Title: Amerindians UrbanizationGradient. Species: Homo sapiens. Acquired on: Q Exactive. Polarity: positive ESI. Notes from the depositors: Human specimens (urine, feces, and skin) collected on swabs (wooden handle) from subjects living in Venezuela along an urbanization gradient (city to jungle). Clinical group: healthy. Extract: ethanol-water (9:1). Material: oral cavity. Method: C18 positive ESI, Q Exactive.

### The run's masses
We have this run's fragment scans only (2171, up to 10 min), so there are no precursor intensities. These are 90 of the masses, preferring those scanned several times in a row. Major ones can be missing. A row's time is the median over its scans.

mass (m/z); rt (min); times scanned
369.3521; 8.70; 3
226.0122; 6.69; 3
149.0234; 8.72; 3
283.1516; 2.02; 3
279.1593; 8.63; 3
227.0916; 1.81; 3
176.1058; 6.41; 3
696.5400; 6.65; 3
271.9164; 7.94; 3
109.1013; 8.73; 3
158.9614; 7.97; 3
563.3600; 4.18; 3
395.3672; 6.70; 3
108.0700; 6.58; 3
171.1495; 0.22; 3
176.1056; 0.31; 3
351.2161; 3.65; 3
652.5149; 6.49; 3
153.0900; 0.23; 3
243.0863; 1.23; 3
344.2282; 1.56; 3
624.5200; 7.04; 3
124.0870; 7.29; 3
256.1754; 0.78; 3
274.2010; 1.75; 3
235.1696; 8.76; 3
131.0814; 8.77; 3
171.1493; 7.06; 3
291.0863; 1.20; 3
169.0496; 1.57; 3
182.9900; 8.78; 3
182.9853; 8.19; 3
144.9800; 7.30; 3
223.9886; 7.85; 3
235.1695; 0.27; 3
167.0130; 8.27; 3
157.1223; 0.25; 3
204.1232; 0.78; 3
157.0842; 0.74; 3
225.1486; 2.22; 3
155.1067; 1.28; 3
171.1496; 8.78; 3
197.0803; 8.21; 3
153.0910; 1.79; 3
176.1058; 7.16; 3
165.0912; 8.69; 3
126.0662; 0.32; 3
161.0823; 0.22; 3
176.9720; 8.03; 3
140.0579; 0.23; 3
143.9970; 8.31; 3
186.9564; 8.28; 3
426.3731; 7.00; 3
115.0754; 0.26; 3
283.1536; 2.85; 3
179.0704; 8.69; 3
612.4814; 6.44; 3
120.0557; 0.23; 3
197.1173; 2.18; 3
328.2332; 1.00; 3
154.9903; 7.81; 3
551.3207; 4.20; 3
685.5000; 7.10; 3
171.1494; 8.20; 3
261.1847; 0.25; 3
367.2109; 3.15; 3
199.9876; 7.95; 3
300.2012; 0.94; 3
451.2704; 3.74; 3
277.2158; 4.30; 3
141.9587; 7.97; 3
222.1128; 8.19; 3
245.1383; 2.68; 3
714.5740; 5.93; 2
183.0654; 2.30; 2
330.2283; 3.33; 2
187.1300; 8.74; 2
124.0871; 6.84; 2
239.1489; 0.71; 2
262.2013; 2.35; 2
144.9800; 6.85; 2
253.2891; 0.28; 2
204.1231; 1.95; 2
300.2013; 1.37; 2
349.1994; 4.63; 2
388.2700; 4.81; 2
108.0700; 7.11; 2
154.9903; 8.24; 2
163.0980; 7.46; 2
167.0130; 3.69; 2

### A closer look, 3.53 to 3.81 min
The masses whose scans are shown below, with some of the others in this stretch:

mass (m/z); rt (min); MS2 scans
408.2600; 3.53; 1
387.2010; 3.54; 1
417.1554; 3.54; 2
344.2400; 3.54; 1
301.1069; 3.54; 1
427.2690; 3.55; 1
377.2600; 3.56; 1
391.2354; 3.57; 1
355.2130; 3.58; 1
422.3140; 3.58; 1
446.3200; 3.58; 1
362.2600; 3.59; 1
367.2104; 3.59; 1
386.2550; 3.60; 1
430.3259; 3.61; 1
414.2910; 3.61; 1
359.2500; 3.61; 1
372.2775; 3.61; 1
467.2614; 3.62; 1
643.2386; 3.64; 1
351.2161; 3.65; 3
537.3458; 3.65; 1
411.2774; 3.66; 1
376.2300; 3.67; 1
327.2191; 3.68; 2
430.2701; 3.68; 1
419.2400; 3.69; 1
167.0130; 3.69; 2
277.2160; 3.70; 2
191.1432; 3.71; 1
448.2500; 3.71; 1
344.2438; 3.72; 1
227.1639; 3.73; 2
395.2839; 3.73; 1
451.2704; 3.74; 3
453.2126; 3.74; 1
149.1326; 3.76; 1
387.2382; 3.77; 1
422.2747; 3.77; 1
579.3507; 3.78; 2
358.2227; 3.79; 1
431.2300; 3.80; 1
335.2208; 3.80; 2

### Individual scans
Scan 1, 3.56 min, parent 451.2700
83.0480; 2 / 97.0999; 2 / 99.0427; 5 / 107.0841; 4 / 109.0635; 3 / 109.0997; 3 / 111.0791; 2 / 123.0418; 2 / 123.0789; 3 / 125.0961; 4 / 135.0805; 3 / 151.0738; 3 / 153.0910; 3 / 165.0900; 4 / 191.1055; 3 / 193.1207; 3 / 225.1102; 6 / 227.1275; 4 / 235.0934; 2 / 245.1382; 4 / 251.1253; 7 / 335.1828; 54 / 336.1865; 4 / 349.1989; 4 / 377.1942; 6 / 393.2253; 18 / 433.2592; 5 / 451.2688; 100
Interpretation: Tentative composition C25H39O7+. A better scan would help confirm this.

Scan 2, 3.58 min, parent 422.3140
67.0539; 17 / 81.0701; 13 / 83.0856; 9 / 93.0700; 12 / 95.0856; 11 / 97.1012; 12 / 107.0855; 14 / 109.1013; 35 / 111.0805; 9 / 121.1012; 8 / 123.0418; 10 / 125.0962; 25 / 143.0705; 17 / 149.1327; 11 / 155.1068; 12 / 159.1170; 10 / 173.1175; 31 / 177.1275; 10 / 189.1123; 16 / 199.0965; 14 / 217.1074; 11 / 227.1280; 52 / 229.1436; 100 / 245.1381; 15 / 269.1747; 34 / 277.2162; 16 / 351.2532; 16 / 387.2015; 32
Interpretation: Probably MG 18:1;O3, C21H40O7, as [M+NH4]+. Estimated probability 0.70.
Peak assignments: 67.0539 C5H7+ | 81.0701 C6H9+ | 83.0856 C6H11+ | 93.0700 C7H9+ | 95.0856 C7H11+ | 97.1012 C7H13+ | 107.0855 C8H11+ | 109.1013 C8H13+ | 111.0805 C7H11O+ | 143.0705 C7H11O3+ | 149.1327 C11H17+ | 155.1068 C9H15O2+ | 159.1170 C12H15+ | 173.1175 C9H17O3+ | 177.1275 C12H17O+ | 189.1123 C9H17O4+ | 199.0965 C10H15O4+ | 217.1074 C10H17O5+ | 227.1280 C12H19O4+ | 229.1436 C12H21O4+ | 277.2162 C18H29O2+ | 351.2532 C21H35O4+

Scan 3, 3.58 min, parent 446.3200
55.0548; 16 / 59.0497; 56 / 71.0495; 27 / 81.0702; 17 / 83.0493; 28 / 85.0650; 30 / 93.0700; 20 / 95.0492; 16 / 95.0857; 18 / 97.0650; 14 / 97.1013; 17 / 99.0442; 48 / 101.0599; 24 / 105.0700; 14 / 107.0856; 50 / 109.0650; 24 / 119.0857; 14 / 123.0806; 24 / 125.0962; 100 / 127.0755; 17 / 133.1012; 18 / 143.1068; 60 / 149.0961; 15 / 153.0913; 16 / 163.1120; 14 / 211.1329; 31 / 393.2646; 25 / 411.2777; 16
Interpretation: By mass alone: 163.1120 C11H15O+, 119.0857 C9H11+, 109.0650 C7H9O+, 107.0856 C8H11+, 105.0700 C8H9+, 101.0599 C5H9O2+, 97.1013 C7H13+, 97.0650 C6H9O+, 95.0857 C7H11+, 93.0700 C7H9+, 85.0650 C5H9O+, 83.0493 C5H7O+, 81.0702 C6H9+, 71.0495 C4H7O+, 59.0497 C3H7O+, 55.0548 C4H7+. No confident formula. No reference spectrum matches.

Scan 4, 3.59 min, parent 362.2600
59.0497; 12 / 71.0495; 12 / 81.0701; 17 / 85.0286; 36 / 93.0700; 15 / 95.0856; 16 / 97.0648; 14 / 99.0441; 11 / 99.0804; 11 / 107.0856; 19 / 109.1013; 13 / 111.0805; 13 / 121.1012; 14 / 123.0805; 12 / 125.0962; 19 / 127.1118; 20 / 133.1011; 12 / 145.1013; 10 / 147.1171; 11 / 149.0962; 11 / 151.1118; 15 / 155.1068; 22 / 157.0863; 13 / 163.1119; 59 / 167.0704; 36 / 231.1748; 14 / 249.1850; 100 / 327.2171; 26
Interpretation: By mass alone: 157.0863 C8H13O3+, 147.1171 C11H15+, 145.1013 C11H13+, 109.1013 C8H13+, 107.0856 C8H11+, 95.0856 C7H11+, 93.0700 C7H9+, 85.0286 C4H5O2+, 81.0701 C6H9+, 71.0495 C4H7O+, 59.0497 C3H7O+. No confident formula. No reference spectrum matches.

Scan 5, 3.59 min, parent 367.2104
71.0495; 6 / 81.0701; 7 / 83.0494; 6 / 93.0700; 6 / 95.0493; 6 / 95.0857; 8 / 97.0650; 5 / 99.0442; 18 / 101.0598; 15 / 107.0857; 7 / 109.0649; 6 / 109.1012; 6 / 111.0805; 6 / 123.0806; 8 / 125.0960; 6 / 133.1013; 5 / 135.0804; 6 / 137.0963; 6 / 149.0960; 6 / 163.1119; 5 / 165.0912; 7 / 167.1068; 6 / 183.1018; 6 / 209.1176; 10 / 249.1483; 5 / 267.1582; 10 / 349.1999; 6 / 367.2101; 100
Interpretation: C20H31O6+; most likely C20H30O6 as [M+H]+. No structure assigned. A better scan would help confirm this. Estimated probability 0.74.
Peak assignments: 71.0495 C4H7O+ | 81.0701 C6H9+ | 83.0494 C5H7O+ | 93.0700 C7H9+ | 95.0493 C6H7O+ | 95.0857 C7H11+ | 97.0650 C6H9O+ | 99.0442 C5H7O2+ | 101.0598 C5H9O2+ | 107.0857 C8H11+ | 109.0649 C7H9O+ | 109.1012 C8H13+ | 111.0805 C7H11O+ | 135.0804 C9H11O+ | 137.0963 C9H13O+ | 149.0960 C10H13O+ | 163.1119 C11H15O+ | 165.0912 C10H13O2+ | 167.1068 C10H15O2+ | 183.1018 C10H15O3+ | 209.1176 C12H17O3+ | 249.1483 C15H21O3+ | 267.1582 C15H23O4+ | 349.1999 C20H29O5+ (loss of H2O) | 367.2101 precursor

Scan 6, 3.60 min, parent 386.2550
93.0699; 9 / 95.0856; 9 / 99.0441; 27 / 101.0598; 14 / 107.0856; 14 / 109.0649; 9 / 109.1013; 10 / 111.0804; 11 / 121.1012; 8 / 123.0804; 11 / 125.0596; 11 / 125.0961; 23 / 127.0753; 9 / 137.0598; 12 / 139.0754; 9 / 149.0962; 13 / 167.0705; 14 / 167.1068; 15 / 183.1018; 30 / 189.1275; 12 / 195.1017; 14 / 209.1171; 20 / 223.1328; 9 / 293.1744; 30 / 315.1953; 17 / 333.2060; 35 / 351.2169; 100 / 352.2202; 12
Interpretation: Tentative composition C20H36NO6+. Estimated probability 0.85.
Peak assignments: 93.0699 C7H9+ | 95.0856 C7H11+ | 99.0441 C5H7O2+ | 101.0598 C5H9O2+ | 107.0856 C8H11+ | 109.0649 C7H9O+ | 109.1013 C8H13+ | 111.0804 C7H11O+ | 125.0596 C7H9O2+ | 127.0753 C7H11O2+ | 137.0598 C8H9O2+ | 139.0754 C8H11O2+ | 149.0962 C10H13O+ | 167.0705 C9H11O3+ | 167.1068 C10H15O2+ | 183.1018 C10H15O3+ | 189.1275 C13H17O+ | 195.1017 C11H15O3+ | 209.1171 C12H17O3+ | 223.1328 C13H19O3+ | 293.1744 C17H25O4+ | 315.1953 C20H27O3+ | 333.2060 C20H29O4+ (loss of 2 H2O + NH3) | 351.2169 C20H31O5+ (loss of H2O + NH3)

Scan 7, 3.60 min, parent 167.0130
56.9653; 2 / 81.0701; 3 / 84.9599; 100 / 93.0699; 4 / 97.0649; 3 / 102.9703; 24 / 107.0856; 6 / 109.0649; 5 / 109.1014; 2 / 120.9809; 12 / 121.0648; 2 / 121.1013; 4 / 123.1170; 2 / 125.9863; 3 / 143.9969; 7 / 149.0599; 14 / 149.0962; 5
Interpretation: Reads as inorganic or metal-containing ion. Estimated probability 0.80.

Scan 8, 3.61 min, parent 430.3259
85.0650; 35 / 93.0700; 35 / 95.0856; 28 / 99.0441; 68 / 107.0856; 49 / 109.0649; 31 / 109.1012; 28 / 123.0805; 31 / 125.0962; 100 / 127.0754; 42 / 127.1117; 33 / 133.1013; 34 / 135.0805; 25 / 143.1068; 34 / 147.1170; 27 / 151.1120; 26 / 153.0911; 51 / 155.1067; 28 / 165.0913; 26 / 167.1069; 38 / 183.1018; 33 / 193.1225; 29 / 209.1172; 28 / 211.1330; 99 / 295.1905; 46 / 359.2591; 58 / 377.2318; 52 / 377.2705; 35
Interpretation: By mass alone: 151.1120 C10H15O+, 147.1170 C11H15+, 109.1012 C8H13+, 107.0856 C8H11+, 95.0856 C7H11+, 93.0700 C7H9+, 85.0650 C5H9O+. No confident formula. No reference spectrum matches.

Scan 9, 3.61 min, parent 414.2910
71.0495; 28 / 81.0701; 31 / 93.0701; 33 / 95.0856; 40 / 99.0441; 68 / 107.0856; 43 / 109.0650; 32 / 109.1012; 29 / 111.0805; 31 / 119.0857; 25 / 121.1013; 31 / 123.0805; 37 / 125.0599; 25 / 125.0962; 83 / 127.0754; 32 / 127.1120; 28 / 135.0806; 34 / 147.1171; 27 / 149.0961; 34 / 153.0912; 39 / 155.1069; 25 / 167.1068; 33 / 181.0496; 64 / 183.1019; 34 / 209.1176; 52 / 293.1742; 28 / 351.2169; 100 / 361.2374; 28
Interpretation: By mass alone: 155.1069 C9H15O2+, 147.1171 C11H15+, 127.1120 C8H15O+, 125.0599 C7H9O2+, 119.0857 C9H11+, 109.1012 C8H13+, 109.0650 C7H9O+, 107.0856 C8H11+, 95.0856 C7H11+, 93.0701 C7H9+, 81.0701 C6H9+, 71.0495 C4H7O+. No confident formula. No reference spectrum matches.

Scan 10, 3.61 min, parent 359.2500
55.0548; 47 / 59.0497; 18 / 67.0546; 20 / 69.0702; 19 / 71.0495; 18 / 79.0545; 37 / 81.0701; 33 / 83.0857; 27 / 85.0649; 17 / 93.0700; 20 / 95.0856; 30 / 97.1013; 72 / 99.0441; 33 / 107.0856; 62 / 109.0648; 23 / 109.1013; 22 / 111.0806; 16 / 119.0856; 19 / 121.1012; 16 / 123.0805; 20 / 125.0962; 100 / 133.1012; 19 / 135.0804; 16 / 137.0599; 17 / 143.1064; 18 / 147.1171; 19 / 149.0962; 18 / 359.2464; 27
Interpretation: By mass alone: 147.1171 C11H15+, 119.0856 C9H11+, 109.1013 C8H13+, 107.0856 C8H11+, 97.1013 C7H13+, 95.0856 C7H11+, 93.0700 C7H9+, 85.0649 C5H9O+, 83.0857 C6H11+, 81.0701 C6H9+, 79.0545 C6H7+, 71.0495 C4H7O+, 69.0702 C5H9+, 67.0546 C5H7+, 59.0497 C3H7O+, 55.0548 C4H7+. No confident formula. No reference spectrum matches.

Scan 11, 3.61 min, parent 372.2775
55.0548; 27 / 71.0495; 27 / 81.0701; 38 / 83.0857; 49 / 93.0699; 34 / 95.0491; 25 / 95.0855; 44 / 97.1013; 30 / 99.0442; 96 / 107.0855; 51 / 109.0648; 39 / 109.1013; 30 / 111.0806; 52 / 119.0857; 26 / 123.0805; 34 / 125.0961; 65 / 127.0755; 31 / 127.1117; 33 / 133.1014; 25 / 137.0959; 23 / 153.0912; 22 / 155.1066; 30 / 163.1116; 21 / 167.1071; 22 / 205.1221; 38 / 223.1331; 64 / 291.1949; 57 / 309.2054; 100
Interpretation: By mass alone: 119.0857 C9H11+, 111.0806 C7H11O+, 109.1013 C8H13+, 107.0855 C8H11+, 97.1013 C7H13+, 95.0855 C7H11+, 93.0699 C7H9+, 83.0857 C6H11+, 81.0701 C6H9+, 71.0495 C4H7O+, 55.0548 C4H7+. No confident formula. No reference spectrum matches.

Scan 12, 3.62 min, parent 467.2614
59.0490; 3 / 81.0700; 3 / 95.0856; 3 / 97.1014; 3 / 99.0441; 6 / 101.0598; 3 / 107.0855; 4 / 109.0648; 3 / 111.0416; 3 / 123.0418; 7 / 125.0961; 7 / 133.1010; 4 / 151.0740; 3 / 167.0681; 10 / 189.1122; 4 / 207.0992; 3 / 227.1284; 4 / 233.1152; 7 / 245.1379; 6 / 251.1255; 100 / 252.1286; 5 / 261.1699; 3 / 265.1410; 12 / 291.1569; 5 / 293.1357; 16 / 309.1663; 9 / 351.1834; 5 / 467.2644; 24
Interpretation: Formula candidates: C23H40NaO8+ 0.13. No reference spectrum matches.

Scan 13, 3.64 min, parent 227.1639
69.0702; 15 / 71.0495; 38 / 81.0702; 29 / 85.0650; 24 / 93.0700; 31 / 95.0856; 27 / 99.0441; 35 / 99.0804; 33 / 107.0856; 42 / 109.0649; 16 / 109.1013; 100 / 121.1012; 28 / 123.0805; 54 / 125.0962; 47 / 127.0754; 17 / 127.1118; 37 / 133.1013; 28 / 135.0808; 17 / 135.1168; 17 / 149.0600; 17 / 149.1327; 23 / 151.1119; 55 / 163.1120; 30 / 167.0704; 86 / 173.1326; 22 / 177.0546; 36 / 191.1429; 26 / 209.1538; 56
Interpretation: C13H23O3+; most likely C13H22O3 as [M+H]+. No structure assigned. Estimated probability 0.86.
Ranked candidates for C13H22O3 [M+H]+: 6,6-dimethyl-2,5,10-undecanetrione, CC(=O)CCCC(C)(C)C(=O)CCC(C)=O, p=0.19 | other, p=0.81
Peak assignments: 69.0702 C5H9+ | 71.0495 C4H7O+ | 81.0702 C6H9+ | 85.0650 C5H9O+ | 93.0700 C7H9+ | 95.0856 C7H11+ | 99.0441 C5H7O2+ | 99.0804 C6H11O+ | 107.0856 C8H11+ | 109.0649 C7H9O+ | 109.1013 C8H13+ | 127.0754 C7H11O2+ | 127.1118 C8H15O+ | 135.1168 C10H15+ (loss of C3H8O3) | 149.1327 C11H17+ (loss of C2H6O3) | 151.1119 C10H15O+ (loss of C3H8O2) | 163.1120 C11H15O+ | 173.1326 C13H17+ (loss of 3 H2O) | 191.1429 C13H19O+ (loss of 2 H2O) | 209.1538 C13H21O2+ (loss of H2O)

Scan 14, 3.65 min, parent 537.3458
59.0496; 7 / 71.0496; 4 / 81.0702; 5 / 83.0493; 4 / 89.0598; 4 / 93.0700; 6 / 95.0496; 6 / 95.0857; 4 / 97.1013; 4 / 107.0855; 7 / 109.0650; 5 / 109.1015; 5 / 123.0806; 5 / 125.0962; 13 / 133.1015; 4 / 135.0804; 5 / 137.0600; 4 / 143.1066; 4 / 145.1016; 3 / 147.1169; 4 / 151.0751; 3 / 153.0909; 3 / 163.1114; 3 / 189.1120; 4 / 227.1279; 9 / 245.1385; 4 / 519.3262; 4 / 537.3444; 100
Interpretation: Tentative composition C30H49O8+. A better scan would help confirm this. Estimated probability 0.76.
Peak assignments: 59.0496 C3H7O+ | 71.0496 C4H7O+ | 81.0702 C6H9+ | 83.0493 C5H7O+ | 93.0700 C7H9+ | 95.0496 C6H7O+ | 95.0857 C7H11+ | 97.1013 C7H13+ | 107.0855 C8H11+ | 109.0650 C7H9O+ | 109.1015 C8H13+ | 135.0804 C9H11O+ | 137.0600 C8H9O2+ | 143.1066 C8H15O2+ | 145.1016 C11H13+ | 147.1169 C11H15+ | 151.0751 C9H11O2+ | 153.0909 C9H13O2+ | 163.1114 C11H15O+ | 189.1120 C9H17O4+ | 227.1279 C12H19O4+ | 245.1385 C12H21O5+ | 537.3444 precursor

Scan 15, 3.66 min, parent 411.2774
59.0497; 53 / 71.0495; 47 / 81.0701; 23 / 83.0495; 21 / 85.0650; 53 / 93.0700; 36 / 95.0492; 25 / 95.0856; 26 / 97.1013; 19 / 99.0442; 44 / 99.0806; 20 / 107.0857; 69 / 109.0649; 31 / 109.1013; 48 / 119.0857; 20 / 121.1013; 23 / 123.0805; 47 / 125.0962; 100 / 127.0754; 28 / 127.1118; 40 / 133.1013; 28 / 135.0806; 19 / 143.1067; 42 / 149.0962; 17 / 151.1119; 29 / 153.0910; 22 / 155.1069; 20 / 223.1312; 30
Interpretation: By mass alone: 155.1069 C9H15O2+, 151.1119 C10H15O+, 119.0857 C9H11+, 109.1013 C8H13+, 107.0857 C8H11+, 99.0806 C6H11O+, 97.1013 C7H13+, 95.0856 C7H11+, 93.0700 C7H9+, 85.0650 C5H9O+, 83.0495 C5H7O+, 81.0701 C6H9+, 71.0495 C4H7O+, 59.0497 C3H7O+. No confident formula. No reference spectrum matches.

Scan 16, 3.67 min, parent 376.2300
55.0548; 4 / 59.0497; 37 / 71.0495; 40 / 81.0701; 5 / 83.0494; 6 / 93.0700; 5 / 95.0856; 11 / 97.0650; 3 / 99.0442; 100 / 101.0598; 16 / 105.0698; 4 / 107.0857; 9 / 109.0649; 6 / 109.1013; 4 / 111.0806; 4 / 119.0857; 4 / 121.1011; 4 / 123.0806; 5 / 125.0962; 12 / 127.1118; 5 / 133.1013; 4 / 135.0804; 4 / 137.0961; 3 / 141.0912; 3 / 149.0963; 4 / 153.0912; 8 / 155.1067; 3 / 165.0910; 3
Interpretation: Formula candidates: C22H34NO2S+ 0.52; C16H35NNaO7+ 0.48. Top candidate: [M+H]+ of C22H33NO2S. Assuming C22H34NO2S+: fragment formulas: 153.0912 C9H13O2+, 135.0804 C9H11O+, 127.1118 C8H15O+, 109.1013 C8H13+, 109.0649 C7H9O+, 107.0857 C8H11+, 101.0598 C5H9O2+, 99.0442 C5H7O2+, 95.0856 C7H11+, 93.0700 C7H9+, 83.0494 C5H7O+, 81.0701 C6H9+, 71.0495 C4H7O+, 59.0497 C3H7O+. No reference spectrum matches.

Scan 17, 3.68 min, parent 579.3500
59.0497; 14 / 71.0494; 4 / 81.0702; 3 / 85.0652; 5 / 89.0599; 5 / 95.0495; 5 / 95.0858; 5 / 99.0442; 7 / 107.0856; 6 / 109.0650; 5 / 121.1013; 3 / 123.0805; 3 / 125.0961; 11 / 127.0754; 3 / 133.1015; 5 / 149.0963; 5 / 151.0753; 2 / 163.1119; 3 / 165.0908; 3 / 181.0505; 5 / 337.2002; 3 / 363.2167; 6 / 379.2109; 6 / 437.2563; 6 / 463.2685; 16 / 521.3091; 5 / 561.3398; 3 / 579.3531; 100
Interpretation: Tentative composition C32H51O9+. This ion alone may not settle the call. Estimated probability 0.66.
Peak assignments: 59.0497 C3H7O+ | 71.0494 C4H7O+ | 81.0702 C6H9+ | 85.0652 C5H9O+ | 95.0495 C6H7O+ | 95.0858 C7H11+ | 99.0442 C5H7O2+ | 107.0856 C8H11+ | 109.0650 C7H9O+ | 127.0754 C7H11O2+ | 149.0963 C10H13O+ | 151.0753 C9H11O2+ | 163.1119 C11H15O+ | 165.0908 C10H13O2+ | 181.0505 C9H9O4+ | 337.2002 C19H29O5+ | 363.2167 C21H31O5+ | 379.2109 C21H31O6+ | 437.2563 C24H37O7+ | 463.2685 C26H39O7+ | 521.3091 C29H45O8+ (loss of C3H6O) | 561.3398 C32H49O8+ (loss of H2O) | 579.3531 precursor

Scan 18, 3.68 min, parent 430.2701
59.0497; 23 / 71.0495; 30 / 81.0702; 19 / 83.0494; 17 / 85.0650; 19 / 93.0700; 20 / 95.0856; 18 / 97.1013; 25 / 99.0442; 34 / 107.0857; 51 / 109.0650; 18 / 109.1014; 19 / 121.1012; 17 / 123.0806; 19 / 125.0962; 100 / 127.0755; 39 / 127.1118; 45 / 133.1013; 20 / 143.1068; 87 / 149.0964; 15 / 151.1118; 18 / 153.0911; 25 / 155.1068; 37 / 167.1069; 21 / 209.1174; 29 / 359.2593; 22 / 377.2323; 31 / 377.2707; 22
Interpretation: Tentative composition C24H36N3O4+. A better scan would help confirm this. Estimated probability 0.82.
Peak assignments: 59.0497 C3H7O+ | 71.0495 C4H7O+ | 81.0702 C6H9+ | 83.0494 C5H7O+ | 85.0650 C5H9O+ | 93.0700 C7H9+ | 95.0856 C7H11+ | 97.1013 C7H13+ | 99.0442 C5H7O2+ | 107.0857 C8H11+ | 109.0650 C7H9O+ | 109.1014 C8H13+ | 127.0755 C7H11O2+ | 127.1118 C8H15O+ | 143.1068 C8H15O2+ | 149.0964 C10H13O+ | 151.1118 C10H15O+ | 153.0911 C9H13O2+ | 155.1068 C9H15O2+ | 167.1069 C10H15O2+ | 209.1174 C12H17O3+ | 359.2593 C23H35O3+ (loss of CHN3O) | 377.2323 C20H31N3O4+•

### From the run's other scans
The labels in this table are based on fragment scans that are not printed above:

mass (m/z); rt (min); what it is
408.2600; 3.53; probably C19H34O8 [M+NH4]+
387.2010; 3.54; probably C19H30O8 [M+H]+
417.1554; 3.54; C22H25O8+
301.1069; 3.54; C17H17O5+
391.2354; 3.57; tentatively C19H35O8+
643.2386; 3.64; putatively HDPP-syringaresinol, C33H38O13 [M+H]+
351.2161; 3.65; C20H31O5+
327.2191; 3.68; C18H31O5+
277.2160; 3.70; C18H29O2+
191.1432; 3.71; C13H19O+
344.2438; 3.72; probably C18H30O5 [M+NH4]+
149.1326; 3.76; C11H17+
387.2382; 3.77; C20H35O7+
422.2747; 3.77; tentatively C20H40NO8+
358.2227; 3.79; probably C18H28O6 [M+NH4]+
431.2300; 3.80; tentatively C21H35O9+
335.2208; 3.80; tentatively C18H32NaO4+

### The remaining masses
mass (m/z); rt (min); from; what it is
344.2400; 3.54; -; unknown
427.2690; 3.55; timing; probably [M+Na]+ of the molecule that gives 422.3140 (likely MG 18:1;O3)
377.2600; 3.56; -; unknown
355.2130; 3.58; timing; probably [M+H-2H2O]+ of the molecule that gives 408.2600 (C19H34O8)
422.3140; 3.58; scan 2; likely MG 18:1;O3, C21H40O7 [M+NH4]+
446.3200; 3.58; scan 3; unknown
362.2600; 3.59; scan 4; unknown
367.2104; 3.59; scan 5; probably C20H30O6 [M+H]+
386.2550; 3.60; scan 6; tentatively C20H36NO6+
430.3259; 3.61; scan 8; unknown
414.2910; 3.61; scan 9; unknown
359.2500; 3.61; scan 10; unknown
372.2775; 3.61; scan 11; unknown
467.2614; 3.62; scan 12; unknown
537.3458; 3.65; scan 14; tentatively C30H49O8+
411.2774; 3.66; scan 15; unknown
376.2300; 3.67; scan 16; unknown
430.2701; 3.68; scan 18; tentatively C24H36N3O4+
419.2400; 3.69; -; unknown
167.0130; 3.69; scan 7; probably an inorganic or metal-containing ion
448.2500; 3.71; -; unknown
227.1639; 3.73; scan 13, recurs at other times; probably C13H22O3 [M+H]+ (perhaps background, or a peak's tail)
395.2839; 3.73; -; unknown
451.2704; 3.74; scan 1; tentatively C25H39O7+
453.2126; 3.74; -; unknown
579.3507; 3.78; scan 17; tentatively C32H51O9+

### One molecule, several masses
- At 3.53 min, 2 masses probably come from one molecule, C19H34O8: 408.2600 [M+NH4]+ and 355.2130 [M+H-2H2O]+.
- At 3.58 min, 2 masses probably come from one molecule, likely MG 18:1;O3 (C21H40O7): 422.3140 [M+NH4]+ and 427.2690 [M+Na]+.